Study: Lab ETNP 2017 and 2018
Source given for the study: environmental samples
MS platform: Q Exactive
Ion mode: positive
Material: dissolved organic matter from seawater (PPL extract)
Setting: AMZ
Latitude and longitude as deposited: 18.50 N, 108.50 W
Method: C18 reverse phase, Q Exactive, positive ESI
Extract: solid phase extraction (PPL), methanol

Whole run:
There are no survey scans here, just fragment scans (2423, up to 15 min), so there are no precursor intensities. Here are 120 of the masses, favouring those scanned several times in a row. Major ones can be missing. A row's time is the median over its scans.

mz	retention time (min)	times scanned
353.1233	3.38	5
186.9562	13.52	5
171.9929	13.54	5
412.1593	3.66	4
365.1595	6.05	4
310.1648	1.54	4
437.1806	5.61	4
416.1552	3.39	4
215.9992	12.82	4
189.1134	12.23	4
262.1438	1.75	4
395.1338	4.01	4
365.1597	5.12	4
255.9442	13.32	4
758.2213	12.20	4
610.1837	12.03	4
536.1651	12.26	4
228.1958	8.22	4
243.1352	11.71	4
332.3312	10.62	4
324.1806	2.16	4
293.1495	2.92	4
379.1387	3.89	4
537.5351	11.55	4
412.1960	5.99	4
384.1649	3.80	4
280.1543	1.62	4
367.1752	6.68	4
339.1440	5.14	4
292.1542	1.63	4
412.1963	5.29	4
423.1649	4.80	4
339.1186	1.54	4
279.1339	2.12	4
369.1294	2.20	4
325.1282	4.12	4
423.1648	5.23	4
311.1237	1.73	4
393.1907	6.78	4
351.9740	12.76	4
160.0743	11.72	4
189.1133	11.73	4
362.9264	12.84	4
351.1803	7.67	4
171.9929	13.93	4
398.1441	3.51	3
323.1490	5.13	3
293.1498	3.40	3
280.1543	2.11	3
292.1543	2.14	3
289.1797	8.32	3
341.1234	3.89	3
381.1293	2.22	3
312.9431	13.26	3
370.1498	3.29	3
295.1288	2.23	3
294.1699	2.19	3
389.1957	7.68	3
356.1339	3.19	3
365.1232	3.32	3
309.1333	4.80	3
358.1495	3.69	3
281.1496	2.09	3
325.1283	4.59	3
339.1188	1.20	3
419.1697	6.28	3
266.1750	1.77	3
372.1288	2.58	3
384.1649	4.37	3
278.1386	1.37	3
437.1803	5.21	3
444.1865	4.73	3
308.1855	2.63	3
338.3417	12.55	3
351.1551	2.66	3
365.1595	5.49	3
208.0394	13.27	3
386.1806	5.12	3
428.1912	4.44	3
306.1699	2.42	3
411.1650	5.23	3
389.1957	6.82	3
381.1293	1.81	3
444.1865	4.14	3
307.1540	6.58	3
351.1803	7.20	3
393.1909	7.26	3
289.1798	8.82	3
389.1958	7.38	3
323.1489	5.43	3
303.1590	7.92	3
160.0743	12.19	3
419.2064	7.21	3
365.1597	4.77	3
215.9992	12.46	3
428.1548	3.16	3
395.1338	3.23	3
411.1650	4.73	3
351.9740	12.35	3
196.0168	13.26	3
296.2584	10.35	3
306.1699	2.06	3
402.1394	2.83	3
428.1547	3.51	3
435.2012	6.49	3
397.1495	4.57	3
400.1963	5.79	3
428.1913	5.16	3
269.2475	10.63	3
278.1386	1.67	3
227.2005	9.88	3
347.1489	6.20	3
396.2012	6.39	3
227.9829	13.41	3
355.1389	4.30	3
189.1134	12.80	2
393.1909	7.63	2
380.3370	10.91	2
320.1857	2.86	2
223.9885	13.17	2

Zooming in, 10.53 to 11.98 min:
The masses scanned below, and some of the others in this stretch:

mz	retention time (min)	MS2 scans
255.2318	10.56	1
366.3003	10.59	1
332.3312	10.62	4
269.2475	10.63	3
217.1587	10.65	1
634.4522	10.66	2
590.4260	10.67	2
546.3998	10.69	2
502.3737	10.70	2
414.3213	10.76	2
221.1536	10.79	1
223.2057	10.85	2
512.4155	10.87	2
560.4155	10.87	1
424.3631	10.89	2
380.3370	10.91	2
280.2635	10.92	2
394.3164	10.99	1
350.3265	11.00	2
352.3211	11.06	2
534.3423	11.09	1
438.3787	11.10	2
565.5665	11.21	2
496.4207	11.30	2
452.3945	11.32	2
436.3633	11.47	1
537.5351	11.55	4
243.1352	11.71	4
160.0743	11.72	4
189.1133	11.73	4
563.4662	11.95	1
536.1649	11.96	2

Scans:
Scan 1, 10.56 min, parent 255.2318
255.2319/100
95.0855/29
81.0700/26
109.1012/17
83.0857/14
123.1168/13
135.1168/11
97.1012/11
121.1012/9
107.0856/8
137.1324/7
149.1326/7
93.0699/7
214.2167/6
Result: Ion formula C16H31O2+; adduct and structure open.
Peak formulas, by exact mass:
- 81.0700 C6H9+
- 83.0857 C6H11+
- 93.0699 C7H9+
- 95.0855 C7H11+
- 97.1012 C7H13+
- 107.0856 C8H11+
- 109.1012 C8H13+
- 121.1012 C9H13+
- 123.1168 C9H15+
- 135.1168 C10H15+
- 137.1324 C10H17+
- 255.2319 C16H31O2+ precursor

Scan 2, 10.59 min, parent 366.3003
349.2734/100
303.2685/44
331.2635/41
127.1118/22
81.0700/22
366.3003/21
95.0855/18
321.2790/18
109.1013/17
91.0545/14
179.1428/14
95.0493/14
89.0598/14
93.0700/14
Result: Ion formula C22H40NO3+; adduct and structure open.
Peak formulas, by exact mass:
- 81.0700 C6H9+
- 91.0545 C7H7+
- 93.0700 C7H9+
- 95.0493 C6H7O+
- 95.0855 C7H11+
- 109.1013 C8H13+
- 127.1118 C8H15O+
- 179.1428 C12H19O+
- 303.2685 C21H35O+ (CH5NO2 lost)
- 321.2790 C21H37O2+ (CH3NO lost)
- 331.2635 C22H35O2+ (H2O + NH3 lost)
- 349.2734 C22H37O3+ (NH3 lost)
- 366.3003 C22H40NO3+ precursor

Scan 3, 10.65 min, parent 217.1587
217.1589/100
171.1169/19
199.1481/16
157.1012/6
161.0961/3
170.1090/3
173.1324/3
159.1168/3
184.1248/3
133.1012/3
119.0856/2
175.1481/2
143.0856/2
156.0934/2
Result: Ion formula C15H21O+; adduct and structure open.
Peak formulas, by exact mass:
- 119.0856 C9H11+ (C6H10O lost)
- 133.1012 C10H13+ (C5H8O lost)
- 143.0856 C11H11+ (C4H10O lost)
- 157.1012 C12H13+ (C3H8O lost)
- 159.1168 C12H15+ (C3H6O lost)
- 161.0961 C11H13O+ (C4H8 lost)
- 170.1090 C13H14+•
- 171.1169 C13H15+ (C2H6O lost)
- 173.1324 C13H17+ (C2H4O lost)
- 175.1481 C13H19+ (C2H2O lost)
- 184.1248 C14H16+•
- 199.1481 C15H19+ (H2O lost)
- 217.1589 C15H21O+ precursor

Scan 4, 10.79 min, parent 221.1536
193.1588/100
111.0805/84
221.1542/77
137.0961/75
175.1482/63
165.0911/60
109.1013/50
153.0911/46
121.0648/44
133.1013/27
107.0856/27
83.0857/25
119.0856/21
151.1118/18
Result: Ion formula C14H21O2+; adduct and structure open.
Peak formulas, by exact mass:
- 83.0857 C6H11+
- 107.0856 C8H11+
- 109.1013 C8H13+
- 111.0805 C7H11O+
- 119.0856 C9H11+
- 121.0648 C8H9O+
- 133.1013 C10H13+ (C4H8O2 lost)
- 137.0961 C9H13O+ (C5H8O lost)
- 151.1118 C10H15O+ (C4H6O lost)
- 153.0911 C9H13O2+ (C5H8 lost)
- 165.0911 C10H13O2+ (C4H8 lost)
- 175.1482 C13H19+ (CH2O2 lost)
- 193.1588 C13H21O+ (CO lost)
- 221.1542 C14H21O2+ precursor

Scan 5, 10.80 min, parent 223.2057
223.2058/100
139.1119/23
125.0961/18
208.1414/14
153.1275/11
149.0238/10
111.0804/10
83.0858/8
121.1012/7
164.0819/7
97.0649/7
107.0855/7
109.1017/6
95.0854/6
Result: C15H27O+; most likely C15H26O as [M+H]+. No structure assigned.
Peak formulas, by exact mass:
- 83.0858 C6H11+
- 95.0854 C7H11+
- 97.0649 C6H9O+
- 107.0855 C8H11+
- 109.1017 C8H13+
- 111.0804 C7H11O+
- 121.1012 C9H13+
- 125.0961 C8H13O+ (C7H14 lost)
- 139.1119 C9H15O+ (C6H12 lost)
- 153.1275 C10H17O+ (C5H10 lost)
- 223.2058 C15H27O+ precursor

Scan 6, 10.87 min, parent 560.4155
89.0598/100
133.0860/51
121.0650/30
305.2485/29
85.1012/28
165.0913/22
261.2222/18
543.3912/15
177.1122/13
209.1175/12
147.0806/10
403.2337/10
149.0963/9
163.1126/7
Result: C30H58NO8+; most likely C30H54O8 as [M+NH4]+. No structure assigned.
Peak formulas, by exact mass:
- 85.1012 C6H13+
- 121.0650 C8H9O+
- 147.0806 C10H11O+
- 149.0963 C10H13O+
- 163.1126 C11H15O+
- 165.0913 C10H13O2+
- 209.1175 C12H17O3+
- 261.2222 C18H29O+
- 305.2485 C20H33O2+
- 403.2337 C20H35O8+

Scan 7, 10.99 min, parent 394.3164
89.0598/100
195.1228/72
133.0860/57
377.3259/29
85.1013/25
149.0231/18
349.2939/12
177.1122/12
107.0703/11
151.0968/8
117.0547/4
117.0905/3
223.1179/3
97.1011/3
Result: C20H44NO6+; most likely C20H40O6 as [M+NH4]+. No structure assigned.
Chance of each structure for C20H40O6 [M+NH4]+:
- CCCCCCCCCCCOCCOCCOCCOCCOC=O (in silico), p=0.11
- CCCCCCCCC=COCCOCCOCCOCCOCCO (in silico), p=0.03
- something else, p=0.86
Peak formulas, by exact mass:
- 85.1013 C6H13+
- 89.0598 C4H9O2+
- 107.0703 C4H11O3+
- 133.0860 C6H13O3+
- 151.0968 C6H15O4+
- 177.1122 C8H17O4+
- 195.1228 C8H19O5+
- 349.2939 C19H41O5+ (CH3NO lost)

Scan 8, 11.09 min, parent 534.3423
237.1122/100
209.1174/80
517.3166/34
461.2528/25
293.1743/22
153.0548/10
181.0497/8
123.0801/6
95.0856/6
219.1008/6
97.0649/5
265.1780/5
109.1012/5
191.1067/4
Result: C30H48NO7+; most likely C30H44O7 as [M+NH4]+. No structure assigned.
Peak formulas, by exact mass:
- 95.0856 C7H11+
- 97.0649 C6H9O+
- 109.1012 C8H13+
- 123.0801 C8H11O+
- 153.0548 C8H9O3+
- 181.0497 C9H9O4+
- 191.1067 C12H15O2+
- 209.1174 C12H17O3+
- 219.1008 C13H15O3+
- 237.1122 C13H17O4+
- 293.1743 C17H25O4+
- 461.2528 C26H37O7+ (C4H11N lost)
- 517.3166 C30H45O7+ (NH3 lost)

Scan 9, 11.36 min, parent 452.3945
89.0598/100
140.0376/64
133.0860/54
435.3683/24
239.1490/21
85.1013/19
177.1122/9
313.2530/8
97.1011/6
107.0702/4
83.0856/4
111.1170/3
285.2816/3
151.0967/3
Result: C24H54NO6+; most likely C24H50O6 as [M+NH4]+. No structure assigned.
Chance of each structure for C24H50O6 [M+NH4]+:
- CCCCCCCCCCCCCCOCCOCCOCCOCCOCCO, p=0.46
- something else, p=0.54
Peak formulas, by exact mass:
- 85.1013 C6H13+
- 97.1011 C7H13+
- 107.0702 C4H11O3+
- 239.1490 C10H23O6+
- 435.3683 C24H51O6+ (NH3 lost)

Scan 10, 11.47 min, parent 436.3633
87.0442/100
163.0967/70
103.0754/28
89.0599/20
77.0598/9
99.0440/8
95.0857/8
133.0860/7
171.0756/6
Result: Tentative composition C23H50NO6+.
Peak formulas, by exact mass:
- 77.0598 C3H9O2+
- 87.0442 C4H7O2+
- 95.0857 C7H11+
- 99.0440 C5H7O2+
- 103.0754 C5H11O2+
- 163.0967 C7H15O4+

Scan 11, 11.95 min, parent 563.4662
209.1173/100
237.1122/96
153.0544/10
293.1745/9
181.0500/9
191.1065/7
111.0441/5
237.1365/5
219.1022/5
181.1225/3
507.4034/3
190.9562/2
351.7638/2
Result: C35H63O5+; most likely C35H62O5 as [M+H]+. No structure assigned.
Peak formulas, by exact mass:
- 111.0441 C6H7O2+
- 153.0544 C8H9O3+
- 181.0500 C9H9O4+
- 191.1065 C12H15O2+
- 209.1173 C12H17O3+
- 219.1022 C13H15O3+
- 237.1122 C13H17O4+
- 293.1745 C17H25O4+

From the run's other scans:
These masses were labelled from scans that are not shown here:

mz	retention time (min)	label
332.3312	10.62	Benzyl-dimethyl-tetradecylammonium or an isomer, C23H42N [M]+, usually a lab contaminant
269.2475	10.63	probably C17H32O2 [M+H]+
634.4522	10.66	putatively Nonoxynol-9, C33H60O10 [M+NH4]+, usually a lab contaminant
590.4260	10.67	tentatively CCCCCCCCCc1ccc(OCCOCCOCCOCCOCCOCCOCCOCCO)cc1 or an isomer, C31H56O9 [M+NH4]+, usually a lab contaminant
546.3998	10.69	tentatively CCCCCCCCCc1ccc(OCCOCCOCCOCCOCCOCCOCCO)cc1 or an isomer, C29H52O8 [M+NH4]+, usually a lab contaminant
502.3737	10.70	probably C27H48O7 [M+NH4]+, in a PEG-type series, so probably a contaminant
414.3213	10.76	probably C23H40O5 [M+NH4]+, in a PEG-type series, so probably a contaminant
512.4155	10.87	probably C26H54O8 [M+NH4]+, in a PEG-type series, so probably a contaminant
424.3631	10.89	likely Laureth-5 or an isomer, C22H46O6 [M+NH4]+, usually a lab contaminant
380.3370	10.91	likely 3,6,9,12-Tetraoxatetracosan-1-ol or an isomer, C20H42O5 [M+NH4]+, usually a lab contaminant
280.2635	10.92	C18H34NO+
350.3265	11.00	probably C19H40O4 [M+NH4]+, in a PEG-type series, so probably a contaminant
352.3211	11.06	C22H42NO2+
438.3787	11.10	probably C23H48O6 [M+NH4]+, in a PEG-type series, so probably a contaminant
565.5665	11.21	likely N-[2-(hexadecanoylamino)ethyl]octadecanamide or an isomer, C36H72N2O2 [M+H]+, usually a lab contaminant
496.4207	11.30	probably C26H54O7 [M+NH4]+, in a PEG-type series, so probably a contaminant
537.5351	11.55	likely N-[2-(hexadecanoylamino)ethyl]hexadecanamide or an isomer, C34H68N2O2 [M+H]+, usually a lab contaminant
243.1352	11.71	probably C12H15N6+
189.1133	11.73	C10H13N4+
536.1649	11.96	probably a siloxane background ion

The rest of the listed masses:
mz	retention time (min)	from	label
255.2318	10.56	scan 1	C16H31O2+
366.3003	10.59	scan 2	C22H40NO3+
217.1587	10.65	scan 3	C15H21O+
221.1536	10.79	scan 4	C14H21O2+
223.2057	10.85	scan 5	probably C15H26O [M+H]+
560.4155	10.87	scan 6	probably C30H54O8 [M+NH4]+
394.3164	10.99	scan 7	probably C20H40O6 [M+NH4]+
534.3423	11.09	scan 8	probably C30H44O7 [M+NH4]+
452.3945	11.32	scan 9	probably C24H50O6 [M+NH4]+, in a PEG-type series, so probably a contaminant
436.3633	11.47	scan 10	tentatively C23H50NO6+
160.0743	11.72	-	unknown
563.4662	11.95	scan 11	probably C35H62O5 [M+H]+